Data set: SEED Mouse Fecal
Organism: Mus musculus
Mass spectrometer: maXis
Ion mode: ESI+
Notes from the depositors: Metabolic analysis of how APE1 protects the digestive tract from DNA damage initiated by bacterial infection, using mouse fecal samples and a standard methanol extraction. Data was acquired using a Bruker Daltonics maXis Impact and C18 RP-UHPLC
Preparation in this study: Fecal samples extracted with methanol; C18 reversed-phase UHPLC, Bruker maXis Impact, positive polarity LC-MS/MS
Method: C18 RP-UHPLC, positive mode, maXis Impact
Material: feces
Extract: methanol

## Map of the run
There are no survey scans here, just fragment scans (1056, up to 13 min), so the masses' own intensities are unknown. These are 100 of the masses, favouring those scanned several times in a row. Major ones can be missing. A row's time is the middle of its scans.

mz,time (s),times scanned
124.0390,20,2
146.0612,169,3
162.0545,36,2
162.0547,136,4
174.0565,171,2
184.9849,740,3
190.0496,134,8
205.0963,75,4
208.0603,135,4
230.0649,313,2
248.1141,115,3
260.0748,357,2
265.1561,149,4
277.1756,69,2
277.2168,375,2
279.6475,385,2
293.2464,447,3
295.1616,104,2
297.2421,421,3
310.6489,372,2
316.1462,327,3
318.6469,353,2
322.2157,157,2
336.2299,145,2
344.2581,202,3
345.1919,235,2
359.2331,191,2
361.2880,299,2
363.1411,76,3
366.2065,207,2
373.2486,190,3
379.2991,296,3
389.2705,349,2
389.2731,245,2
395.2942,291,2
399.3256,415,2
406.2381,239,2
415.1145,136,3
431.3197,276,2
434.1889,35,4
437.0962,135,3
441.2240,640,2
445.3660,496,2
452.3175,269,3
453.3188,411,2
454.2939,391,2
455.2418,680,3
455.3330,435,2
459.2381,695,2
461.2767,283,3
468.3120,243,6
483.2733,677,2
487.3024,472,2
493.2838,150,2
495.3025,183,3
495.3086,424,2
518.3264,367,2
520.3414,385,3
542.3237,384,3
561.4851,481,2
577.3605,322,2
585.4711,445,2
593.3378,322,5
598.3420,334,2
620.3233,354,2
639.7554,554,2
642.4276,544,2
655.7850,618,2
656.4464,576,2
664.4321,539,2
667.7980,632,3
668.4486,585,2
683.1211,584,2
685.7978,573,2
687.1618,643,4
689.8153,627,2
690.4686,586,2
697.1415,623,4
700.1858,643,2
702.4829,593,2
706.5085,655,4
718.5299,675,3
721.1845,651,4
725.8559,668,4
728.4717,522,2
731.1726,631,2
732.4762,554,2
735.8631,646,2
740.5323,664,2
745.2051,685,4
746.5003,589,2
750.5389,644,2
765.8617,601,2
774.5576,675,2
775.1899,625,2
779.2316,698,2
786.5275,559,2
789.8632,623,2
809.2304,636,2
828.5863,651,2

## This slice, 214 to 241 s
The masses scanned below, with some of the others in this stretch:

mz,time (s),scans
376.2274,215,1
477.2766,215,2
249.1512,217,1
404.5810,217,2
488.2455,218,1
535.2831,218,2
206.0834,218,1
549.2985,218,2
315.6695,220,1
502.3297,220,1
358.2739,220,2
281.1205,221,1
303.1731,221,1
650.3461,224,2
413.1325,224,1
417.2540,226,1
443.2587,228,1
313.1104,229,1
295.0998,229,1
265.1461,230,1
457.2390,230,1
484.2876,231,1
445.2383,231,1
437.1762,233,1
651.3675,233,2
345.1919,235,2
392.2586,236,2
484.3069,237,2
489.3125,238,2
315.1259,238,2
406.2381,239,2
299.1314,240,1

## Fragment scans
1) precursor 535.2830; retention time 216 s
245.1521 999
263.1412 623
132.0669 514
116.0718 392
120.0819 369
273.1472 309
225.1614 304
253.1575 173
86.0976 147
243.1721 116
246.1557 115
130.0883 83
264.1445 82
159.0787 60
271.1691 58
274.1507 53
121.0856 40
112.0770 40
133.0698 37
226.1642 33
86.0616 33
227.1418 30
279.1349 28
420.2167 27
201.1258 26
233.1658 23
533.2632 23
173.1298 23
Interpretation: Best ion formula, uncertain: C26H39N4O8+. A better scan would help confirm this.
Peak formulas, by exact mass:
  86.0976 C5H12N+
  112.0770 C6H10NO+
  116.0718 C5H10NO2+
  120.0819 C8H10N+
  130.0883 C6H12NO2+
  132.0669 C5H10NO3+
  271.1691 C18H23O2+

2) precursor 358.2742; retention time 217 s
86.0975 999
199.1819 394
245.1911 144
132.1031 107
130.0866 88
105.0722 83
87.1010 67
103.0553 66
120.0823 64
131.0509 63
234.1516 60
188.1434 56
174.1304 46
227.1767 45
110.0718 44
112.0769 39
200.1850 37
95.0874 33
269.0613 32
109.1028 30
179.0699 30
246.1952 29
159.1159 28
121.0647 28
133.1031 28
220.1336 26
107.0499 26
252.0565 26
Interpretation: C18H36N3O4+; most likely C18H35N3O4 as [M+H]+. No structure assigned. A better scan would help confirm this.
Peak formulas, by exact mass:
  86.0975 C5H12N+
  103.0553 C8H7+
  110.0718 C5H8N3+
  120.0823 C8H10N+
  130.0866 C6H12NO2+
  131.0509 C9H7O+
  132.1031 C6H14NO2+
  188.1434 C13H18N+
  199.1819 C11H23N2O+ (C7H13NO3 lost)
  227.1767 C12H23N2O2+ (C6H13NO2 lost)
  245.1911 C17H25O+
Candidates for C18H35N3O4 [M+H]+, with the chance of each:
  Leu-leu-leu, CC(C)CC(N)C(=O)NC(CC(C)C)C(=O)NC(CC(C)C)C(=O)O: 9%
  Leu-Leu-Ile, CCC(C)C(NC(=O)C(CC(C)C)NC(=O)C(N)CC(C)C)C(=O)O: 3%
  other: 88%

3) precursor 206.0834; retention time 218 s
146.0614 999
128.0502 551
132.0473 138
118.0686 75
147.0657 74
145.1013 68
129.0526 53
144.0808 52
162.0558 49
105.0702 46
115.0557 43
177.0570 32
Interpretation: Tentatively Methyl oxindole-3-acetate, COC(=O)CC1C(=O)Nc2ccccc21 (C11H11NO3, [M+H]+). Likely class: Indoles and derivatives.
Peak formulas, by exact mass:
  105.0702 C8H9+ (C3H3NO3 lost)
  115.0557 C9H7+ (C2H5NO3 lost)
  128.0502 C9H6N+ (C2H6O3 lost)
  144.0808 C10H10N+ (CH2O3 lost)
  146.0614 C9H8NO+ (C2H4O2 lost)
  162.0558 C9H8NO2+ (C2H4O lost)
Candidates for C11H11NO3 [M+H]+, with the chance of each:
  Methyl oxindole-3-acetate, COC(=O)CC1C(=O)Nc2ccccc21: 69%
  2-(4-oxo-2,3-dihydro-1H-quinolin-2-yl)acetic acid, O=C(O)CC1CC(=O)c2ccccc2N1: 4%
  other: 27%

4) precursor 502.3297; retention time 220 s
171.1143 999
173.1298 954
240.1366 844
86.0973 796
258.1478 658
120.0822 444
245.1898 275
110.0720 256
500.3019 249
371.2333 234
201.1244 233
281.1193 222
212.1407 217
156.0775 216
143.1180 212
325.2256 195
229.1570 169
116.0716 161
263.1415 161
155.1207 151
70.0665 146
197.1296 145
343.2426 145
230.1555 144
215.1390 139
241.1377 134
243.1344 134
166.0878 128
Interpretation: Best ion formula, uncertain: C23H44N5O7+.
Peak formulas, by exact mass:
  70.0665 C4H8N+
  86.0973 C5H12N+
  110.0720 C5H8N3+
  116.0716 C5H10NO2+
  120.0822 C8H10N+
  143.1180 C7H15N2O+
  156.0775 C6H10N3O2+
  166.0878 C9H12NO2+
  171.1143 C8H15N2O2+
  173.1298 C8H17N2O2+
  197.1296 C10H17N2O2+
  201.1244 C9H17N2O3+
  212.1407 C10H18N3O2+
  215.1390 C10H19N2O3+
  230.1555 C15H20NO+
  243.1344 C11H19N2O4+
  245.1898 C17H25O+

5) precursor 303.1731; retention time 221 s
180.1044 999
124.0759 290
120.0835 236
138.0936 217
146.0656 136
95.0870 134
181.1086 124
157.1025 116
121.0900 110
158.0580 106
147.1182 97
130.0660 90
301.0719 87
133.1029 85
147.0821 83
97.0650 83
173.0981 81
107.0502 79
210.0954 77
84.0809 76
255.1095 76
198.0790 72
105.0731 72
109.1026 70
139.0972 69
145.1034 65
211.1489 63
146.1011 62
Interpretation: Best ion formula, uncertain: C17H23N2O3+. A better scan would help confirm this. Some main peaks are unassigned, so the spectrum may be mixed.

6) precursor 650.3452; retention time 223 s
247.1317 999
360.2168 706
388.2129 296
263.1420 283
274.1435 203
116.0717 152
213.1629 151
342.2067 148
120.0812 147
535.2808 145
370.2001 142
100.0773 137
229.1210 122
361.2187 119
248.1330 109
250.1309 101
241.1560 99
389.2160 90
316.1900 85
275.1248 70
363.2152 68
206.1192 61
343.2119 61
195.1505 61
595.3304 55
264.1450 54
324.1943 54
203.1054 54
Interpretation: C31H48N5O10+; most likely C31H47N5O10 as [M+H]+. No structure assigned. Likely class: Carboxylic acids and derivatives.
Peak formulas, by exact mass:
  100.0773 C5H10NO+
  116.0717 C5H10NO2+
  120.0812 C8H10N+
  195.1505 C11H19N2O+
  206.1192 C12H16NO2+
  213.1629 C16H21+
  241.1560 C12H21N2O3+
  274.1435 C16H20NO3+
  275.1248 C11H19N2O6+
  535.2808 C26H39N4O8+ (C5H9NO2 lost)

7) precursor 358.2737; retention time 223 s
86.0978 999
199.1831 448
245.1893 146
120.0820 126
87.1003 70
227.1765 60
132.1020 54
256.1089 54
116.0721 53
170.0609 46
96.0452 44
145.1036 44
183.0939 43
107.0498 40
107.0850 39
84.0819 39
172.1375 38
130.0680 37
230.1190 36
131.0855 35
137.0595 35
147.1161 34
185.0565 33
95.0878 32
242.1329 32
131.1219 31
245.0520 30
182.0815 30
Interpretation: C18H36N3O4+; most likely C18H35N3O4 as [M+H]+. No structure assigned.
Peak formulas, by exact mass:
  86.0978 C5H12N+
  96.0452 C5H6NO+
  107.0498 C7H7O+
  116.0721 C5H10NO2+
  120.0820 C8H10N+
  132.1020 C6H14NO2+
  170.0609 C11H8NO+
  183.0939 C12H11N2+
  199.1831 C11H23N2O+ (C7H13NO3 lost)
  227.1765 C12H23N2O2+ (C6H13NO2 lost)
  245.1893 C17H25O+
Candidates for C18H35N3O4 [M+H]+, with the chance of each:
  Leu-leu-leu, CC(C)CC(N)C(=O)NC(CC(C)C)C(=O)NC(CC(C)C)C(=O)O: 15%
  Ile-Ile-Ile, CCC(C)C(N)C(=O)NC(C(=O)NC(C(=O)O)C(C)CC)C(C)CC: 4%
  other: 81%

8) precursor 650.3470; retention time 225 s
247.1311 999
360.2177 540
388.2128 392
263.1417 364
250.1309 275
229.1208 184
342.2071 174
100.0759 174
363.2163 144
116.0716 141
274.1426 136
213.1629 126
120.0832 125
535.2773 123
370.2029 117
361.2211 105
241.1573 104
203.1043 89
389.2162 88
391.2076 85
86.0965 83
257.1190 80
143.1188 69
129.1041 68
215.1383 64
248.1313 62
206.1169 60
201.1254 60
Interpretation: C31H48N5O10+; most likely C31H47N5O10 as [M+H]+. No structure assigned. Likely class: Carboxylic acids and derivatives.
Peak formulas, by exact mass:
  86.0965 C5H12N+
  100.0759 C5H10NO+
  116.0716 C5H10NO2+
  129.1041 C6H13N2O+
  143.1188 C7H15N2O+
  203.1043 C8H15N2O4+
  206.1169 C12H16NO2+
  213.1629 C16H21+
  215.1383 C10H19N2O3+
  257.1190 C16H17O3+
  342.2071 C21H28NO3+
  370.2029 C22H28NO4+
  535.2773 C26H39N4O8+ (C5H9NO2 lost)

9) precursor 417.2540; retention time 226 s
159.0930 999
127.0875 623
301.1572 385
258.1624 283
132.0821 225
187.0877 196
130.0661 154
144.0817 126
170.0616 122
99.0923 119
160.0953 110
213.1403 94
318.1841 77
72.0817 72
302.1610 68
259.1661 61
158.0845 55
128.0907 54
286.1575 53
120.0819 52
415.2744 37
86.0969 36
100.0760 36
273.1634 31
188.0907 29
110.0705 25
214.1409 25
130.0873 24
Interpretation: C22H33N4O4+; most likely C22H32N4O4 as [M+H]+. No structure assigned. Likely class: Polypeptides.
Peak formulas, by exact mass:
  72.0817 C4H10N+
  99.0923 C5H11N2+
  120.0819 C8H10N+
  127.0875 C6H11N2O+
  130.0661 C9H8N+
  132.0821 C9H10N+
  144.0817 C10H10N+
  159.0930 C10H11N2+
  170.0616 C11H8NO+
  187.0877 C11H11N2O+
  213.1403 C14H17N2+
  258.1624 C15H20N3O+ (C7H13NO3 lost)
  301.1572 C17H21N2O3+ (C5H12N2O lost)
Candidates for C22H32N4O4 [M+H]+, with the chance of each:
  CC(C)CC(NC(=O)C(Cc1c[nH]c2ccccc12)NC(=O)C(N)C(C)C)C(=O)O: 8%
  CCC(C)C(NC(=O)C(Cc1c[nH]c2ccccc12)NC(=O)C(N)C(C)C)C(=O)O: 5%
  other: 87%

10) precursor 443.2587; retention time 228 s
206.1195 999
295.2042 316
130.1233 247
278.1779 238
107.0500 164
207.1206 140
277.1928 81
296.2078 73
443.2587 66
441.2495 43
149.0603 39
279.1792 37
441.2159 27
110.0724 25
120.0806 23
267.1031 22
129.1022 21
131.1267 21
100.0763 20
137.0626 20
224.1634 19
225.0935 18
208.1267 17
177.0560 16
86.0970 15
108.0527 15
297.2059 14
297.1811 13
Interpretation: Best ion formula, uncertain: C25H35N2O5+. A better scan would help confirm this.
Peak formulas, by exact mass:
  107.0500 C7H7O+
  130.1233 C7H16NO+
  206.1195 C12H16NO2+
  443.2587 C25H35N2O5+ (precursor)
Candidates for C25H34N2O5 [M+H]+, with the chance of each:
  O=C(CCc1ccc(O)cc1)NCCCN(CCCCO)C(=O)CCc1ccc(O)cc1 (in silico): 10%
  other: 90%

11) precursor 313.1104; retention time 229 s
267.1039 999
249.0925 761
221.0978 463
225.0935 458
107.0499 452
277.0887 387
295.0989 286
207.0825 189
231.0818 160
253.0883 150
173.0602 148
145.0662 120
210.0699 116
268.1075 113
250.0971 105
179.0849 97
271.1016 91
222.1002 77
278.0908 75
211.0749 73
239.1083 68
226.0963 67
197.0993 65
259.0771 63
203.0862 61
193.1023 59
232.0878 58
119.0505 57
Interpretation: C18H17O5+; most likely C18H16O5 as [M+H]+. No structure assigned.
Peak formulas, by exact mass:
  107.0499 C7H7O+
  119.0505 C8H7O+ (C10H10O4 lost)
  145.0662 C10H9O+ (C8H8O4 lost)
  173.0602 C11H9O2+ (C7H8O3 lost)
  179.0849 C14H11+ (C4H6O5 lost)
  193.1023 C15H13+ (C3H4O5 lost)
  203.0862 C16H11+ (C2H6O5 lost)
  207.0825 C15H11O+ (C3H6O4 lost)
  211.0749 C14H11O2+ (C4H6O3 lost)
  221.0978 C16H13O+ (C2H4O4 lost)
  225.0935 C15H13O2+ (C3H4O3 lost)
  231.0818 C17H11O+
  239.1083 C16H15O2+ (C2H2O3 lost)
  249.0925 C17H13O2+ (CH2O2 + H2O lost)
  253.0883 C16H13O3+ (C2H4O2 lost)
  259.0771 C18H11O2+ (3 H2O lost)
  267.1039 C17H15O3+ (CH2O2 lost)
  277.0887 C18H13O3+ (2 H2O lost)
  295.0989 C18H15O4+ (H2O lost)

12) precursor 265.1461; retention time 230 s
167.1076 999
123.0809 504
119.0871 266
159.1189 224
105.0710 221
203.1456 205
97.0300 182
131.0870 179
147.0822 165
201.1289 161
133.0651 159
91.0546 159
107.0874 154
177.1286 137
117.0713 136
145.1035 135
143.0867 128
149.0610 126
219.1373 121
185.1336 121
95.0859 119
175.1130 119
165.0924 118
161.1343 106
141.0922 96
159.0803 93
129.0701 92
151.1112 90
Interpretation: C15H21O4+; most likely C15H20O4 as [M+H]+. No structure assigned.
Peak formulas, by exact mass:
  91.0546 C7H7+ (C8H14O4 lost)
  95.0859 C7H11+ (C8H10O4 lost)
  97.0300 C5H5O2+ (C10H16O2 lost)
  105.0710 C8H9+ (C7H12O4 lost)
  107.0874 C8H11+ (C7H10O4 lost)
  117.0713 C9H9+ (C6H12O4 lost)
  119.0871 C9H11+ (C6H10O4 lost)
  123.0809 C8H11O+ (C7H10O3 lost)
  129.0701 C10H9+ (C5H12O4 lost)
  131.0870 C10H11+ (C5H10O4 lost)
  133.0651 C9H9O+ (C6H12O3 lost)
  141.0922 C8H13O2+ (C7H8O2 lost)
  143.0867 C11H11+ (C4H10O4 lost)
  147.0822 C10H11O+ (C5H10O3 lost)
  149.0610 C9H9O2+ (C6H12O2 lost)
  151.1112 C10H15O+ (C5H6O3 lost)
  159.0803 C11H11O+ (C4H10O3 lost)
  159.1189 C12H15+ (C3H6O4 lost)
  161.1343 C12H17+ (C3H4O4 lost)
  165.0924 C10H13O2+ (C5H8O2 lost)
  167.1076 C10H15O2+ (C5H6O2 lost)
  175.1130 C12H15O+ (C3H6O3 lost)
  177.1286 C12H17O+ (C3H4O3 lost)
  185.1336 C14H17+ (CH4O4 lost)
  201.1289 C14H17O+ (CH2O2 + H2O lost)
  203.1456 C14H19O+ (CH2O3 lost)
  219.1373 C14H19O2+ (CH2O2 lost)

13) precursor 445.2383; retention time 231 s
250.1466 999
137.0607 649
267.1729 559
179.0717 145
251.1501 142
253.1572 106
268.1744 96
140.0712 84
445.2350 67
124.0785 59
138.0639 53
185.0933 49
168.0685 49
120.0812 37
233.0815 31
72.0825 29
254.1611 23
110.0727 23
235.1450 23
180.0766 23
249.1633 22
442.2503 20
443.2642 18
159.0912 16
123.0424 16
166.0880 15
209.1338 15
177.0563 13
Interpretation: C24H33N2O6+; most likely C24H32N2O6 as [M+H]+. No structure assigned. A better scan would help confirm this.
Peak formulas, by exact mass:
  137.0607 C8H9O2+
  140.0712 C7H10NO2+
  179.0717 C10H11O3+
  185.0933 C8H13N2O3+
  445.2350 C24H33N2O6+ (precursor)
Candidates for C24H32N2O6 [M+H]+, with the chance of each:
  JBIR-94, COc1cc(CCC(=O)NCCCCNC(=O)CCc2ccc(O)c(OC)c2)ccc1O: 43%
  other: 57%

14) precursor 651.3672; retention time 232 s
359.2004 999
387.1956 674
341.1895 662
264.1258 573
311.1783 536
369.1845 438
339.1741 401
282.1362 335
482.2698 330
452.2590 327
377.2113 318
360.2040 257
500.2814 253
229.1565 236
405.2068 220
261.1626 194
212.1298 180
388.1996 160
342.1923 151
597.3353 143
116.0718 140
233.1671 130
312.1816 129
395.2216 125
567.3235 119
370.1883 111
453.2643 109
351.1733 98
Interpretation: C32H51N4O10+; most likely C32H50N4O10 as [M+H]+. No structure assigned. A better scan would help confirm this.
Peak formulas, by exact mass:
  116.0718 C5H10NO2+
  212.1298 C11H18NO3+
  233.1671 C14H21N2O+
  377.2113 C20H29N2O5+
  405.2068 C21H29N2O6+
  452.2590 C19H38N3O9+ (C13H13NO lost)
Candidates for C32H50N4O10 [M+H]+, with the chance of each:
  CC(C)CC(NC(=O)C(Cc1ccccc1)NCC(=O)C(O)C(O)C(O)CO)C(=O)NC(CC(C)C)C(=O)N1CCCC1C(=O)O (in silico): 14%
  other: 86%

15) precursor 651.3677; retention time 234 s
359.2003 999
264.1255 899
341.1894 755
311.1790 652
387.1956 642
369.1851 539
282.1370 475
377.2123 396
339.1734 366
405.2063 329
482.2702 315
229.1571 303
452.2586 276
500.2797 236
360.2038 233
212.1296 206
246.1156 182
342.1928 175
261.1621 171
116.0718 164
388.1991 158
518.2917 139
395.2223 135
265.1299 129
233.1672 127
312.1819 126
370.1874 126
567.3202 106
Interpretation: C32H51N4O10+; most likely C32H50N4O10 as [M+H]+. No structure assigned. Likely class: Carboxylic acids and derivatives.
Peak formulas, by exact mass:
  116.0718 C5H10NO2+
  212.1296 C11H18NO3+
  233.1672 C14H21N2O+
  405.2063 C21H29N2O6+
  452.2586 C19H38N3O9+ (C13H13NO lost)
  500.2797 C27H38N3O6+ (C5H13NO4 lost)
Candidates for C32H50N4O10 [M+H]+, with the chance of each:
  CC(C)CC(NC(=O)C(Cc1ccccc1)NCC(=O)C(O)C(O)C(O)CO)C(=O)NC(CC(C)C)C(=O)N1CCCC1C(=O)O (in silico): 18%
  other: 82%

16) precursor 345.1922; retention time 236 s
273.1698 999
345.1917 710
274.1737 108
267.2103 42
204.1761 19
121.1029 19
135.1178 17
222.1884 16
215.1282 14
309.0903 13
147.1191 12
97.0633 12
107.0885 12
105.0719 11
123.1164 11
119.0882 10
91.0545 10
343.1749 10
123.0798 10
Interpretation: Best ion formula, uncertain: C15H30NaO7+. A better scan would help confirm this.
Candidates for C15H30O7 [M+Na]+, with the chance of each:
  CCCCOCCOCCOCCOCCOCCC(=O)O: 26%
  other: 74%

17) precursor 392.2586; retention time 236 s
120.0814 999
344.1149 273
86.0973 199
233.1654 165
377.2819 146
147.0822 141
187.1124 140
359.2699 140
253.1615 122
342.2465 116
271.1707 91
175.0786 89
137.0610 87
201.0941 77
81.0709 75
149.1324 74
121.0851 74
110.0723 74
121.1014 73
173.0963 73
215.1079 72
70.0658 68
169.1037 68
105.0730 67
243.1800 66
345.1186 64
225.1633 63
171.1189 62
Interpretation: Best ion formula, uncertain: C21H34N3O4+. A better scan would help confirm this.
Peak formulas, by exact mass:
  70.0658 C4H8N+
  81.0709 C6H9+
  86.0973 C5H12N+
  110.0723 C5H8N3+
  120.0814 C8H10N+
  121.1014 C9H13+
  137.0610 C8H9O2+
  147.0822 C10H11O+
  149.1324 C11H17+
  171.1189 C13H15+
  173.0963 C12H13O+
  187.1124 C13H15O+
  215.1079 C14H15O2+ (C7H19N3O2 lost)
  225.1633 C17H21+ (C4H13N3O4 lost)
  233.1654 C14H21N2O+ (C7H13NO3 lost)
  253.1615 C18H21O+
  271.1707 C18H23O2+ (C3H11N3O2 lost)
Candidates for C21H33N3O4 [M+H]+, with the chance of each:
  Phe-Ile-Leu, CCC(C)C(NC(=O)C(N)Cc1ccccc1)C(=O)NC(CC(C)C)C(=O)O: 11%
  Phe-Ile-Ile, CCC(C)C(NC(=O)C(NC(=O)C(N)Cc1ccccc1)C(C)CC)C(=O)O: 9%
  Leu-Phe-Leu, CC(C)CC(N)C(=O)NC(Cc1ccccc1)C(=O)NC(CC(C)C)C(=O)O: 5%
  Phe-Leu-Leu, CC(C)CC(NC(=O)C(CC(C)C)NC(=O)C(N)Cc1ccccc1)C(=O)O: 5%
  Phe-Leu-Ile, CCC(C)C(NC(=O)C(CC(C)C)NC(=O)C(N)Cc1ccccc1)C(=O)O: 3%
  other: 67%

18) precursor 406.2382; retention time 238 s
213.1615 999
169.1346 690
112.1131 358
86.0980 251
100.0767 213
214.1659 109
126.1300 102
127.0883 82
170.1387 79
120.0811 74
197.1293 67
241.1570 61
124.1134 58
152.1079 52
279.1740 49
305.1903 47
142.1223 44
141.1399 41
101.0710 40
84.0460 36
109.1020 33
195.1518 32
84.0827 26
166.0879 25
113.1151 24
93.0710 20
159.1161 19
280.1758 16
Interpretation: C21H32N3O5+; most likely C21H31N3O5 as [M+H]+. No structure assigned. A better scan would help confirm this.
Peak formulas, by exact mass:
  86.0980 C5H12N+
  100.0767 C5H10NO+
  112.1131 C7H14N+
  120.0811 C8H10N+
  124.1134 C8H14N+
  127.0883 C6H11N2O+
  141.1399 C8H17N2+
  142.1223 C8H16NO+
  152.1079 C9H14NO+
  169.1346 C9H17N2O+
  197.1293 C10H17N2O2+
  213.1615 C11H21N2O2+ (C10H11NO3 lost)
  279.1740 C20H23O+

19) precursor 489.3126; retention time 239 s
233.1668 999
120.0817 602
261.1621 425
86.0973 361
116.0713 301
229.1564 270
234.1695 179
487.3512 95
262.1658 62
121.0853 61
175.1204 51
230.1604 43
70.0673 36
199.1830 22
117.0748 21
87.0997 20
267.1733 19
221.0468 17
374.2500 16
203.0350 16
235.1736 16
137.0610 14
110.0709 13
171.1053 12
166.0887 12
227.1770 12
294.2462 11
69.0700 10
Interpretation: C26H41N4O5+; most likely C26H40N4O5 as [M+H]+. No structure assigned. Likely class: Polypeptides.
Peak formulas, by exact mass:
  86.0973 C5H12N+
  116.0713 C5H10NO2+
  120.0817 C8H10N+
  233.1668 C14H21N2O+

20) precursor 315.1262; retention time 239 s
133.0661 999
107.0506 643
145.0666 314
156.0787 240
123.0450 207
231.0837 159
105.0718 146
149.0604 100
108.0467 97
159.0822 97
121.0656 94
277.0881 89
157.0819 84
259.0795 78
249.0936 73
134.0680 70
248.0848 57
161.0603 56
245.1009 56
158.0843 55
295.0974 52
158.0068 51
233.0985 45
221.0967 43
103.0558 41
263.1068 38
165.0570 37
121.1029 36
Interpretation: C18H19O5+; most likely C18H18O5 as [M+H]+. No structure assigned.
Peak formulas, by exact mass:
  103.0558 C8H7+
  105.0718 C8H9+
  107.0506 C7H7O+
  121.0656 C8H9O+ (C10H10O4 lost)
  123.0450 C7H7O2+ (C11H12O3 lost)
  133.0661 C9H9O+ (C9H10O4 lost)
  145.0666 C10H9O+ (C8H10O4 lost)
  149.0604 C9H9O2+ (C9H10O3 lost)
  159.0822 C11H11O+ (C7H8O4 lost)
  161.0603 C10H9O2+ (C8H10O3 lost)
  221.0967 C16H13O+ (C2H6O4 lost)
  233.0985 C17H13O+
  249.0936 C17H13O2+
Candidates for C18H18O5 [M+H]+, with the chance of each:
  5-Hydroxyenterolactone, O=C1OCC(Cc2cccc(O)c2)C1Cc1cc(O)cc(O)c1: 5%
  6-Hydroxyenterolactone, O=C1OCC(Cc2cccc(O)c2)C1Cc1cc(O)ccc1O: 5%
  4'-Hydroxyenterolactone, O=C1OCC(Cc2ccc(O)c(O)c2)C1Cc1cccc(O)c1: 5%
  4-Hydroxyenterolactone, O=C1OCC(Cc2cccc(O)c2)C1Cc1ccc(O)c(O)c1: 5%
  7-Hydroxyenterolactone, O=C1OCC(Cc2cccc(O)c2)C1C(O)c1cccc(O)c1: 3%
  other: 77%

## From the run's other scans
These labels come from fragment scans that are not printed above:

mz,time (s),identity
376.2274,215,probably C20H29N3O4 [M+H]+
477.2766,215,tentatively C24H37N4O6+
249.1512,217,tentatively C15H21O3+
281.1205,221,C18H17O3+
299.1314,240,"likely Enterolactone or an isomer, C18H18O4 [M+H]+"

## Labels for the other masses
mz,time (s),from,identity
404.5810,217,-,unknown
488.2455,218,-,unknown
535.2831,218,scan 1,tentatively C26H39N4O8+
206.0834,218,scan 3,"tentatively Methyl oxindole-3-acetate, C11H11NO3 [M+H]+"
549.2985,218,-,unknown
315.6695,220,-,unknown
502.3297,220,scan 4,tentatively C23H44N5O7+
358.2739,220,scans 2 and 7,probably C18H35N3O4 [M+H]+
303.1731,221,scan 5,tentatively C17H23N2O3+ (the spectrum may be mixed)
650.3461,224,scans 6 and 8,probably C31H47N5O10 [M+H]+
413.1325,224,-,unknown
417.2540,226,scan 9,probably C22H32N4O4 [M+H]+
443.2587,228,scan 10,tentatively C25H35N2O5+
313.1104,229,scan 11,probably C18H16O5 [M+H]+
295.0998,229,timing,probably [M+H-H2O]+ of the molecule that gives 313.1104 (C18H16O5)
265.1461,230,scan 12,probably C15H20O4 [M+H]+
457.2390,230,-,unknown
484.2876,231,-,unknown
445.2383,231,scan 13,probably C24H32N2O6 [M+H]+
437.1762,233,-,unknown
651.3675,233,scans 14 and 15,probably C32H50N4O10 [M+H]+
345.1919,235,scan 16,tentatively C15H30NaO7+
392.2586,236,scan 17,tentatively C21H34N3O4+
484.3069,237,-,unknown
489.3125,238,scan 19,probably C26H40N4O5 [M+H]+
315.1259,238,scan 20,probably C18H18O5 [M+H]+
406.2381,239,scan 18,probably C21H31N3O5 [M+H]+

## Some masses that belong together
- At 229 s, 2 masses probably come from one molecule, C18H16O5: 313.1104 [M+H]+ and 295.0998 [M+H-H2O]+.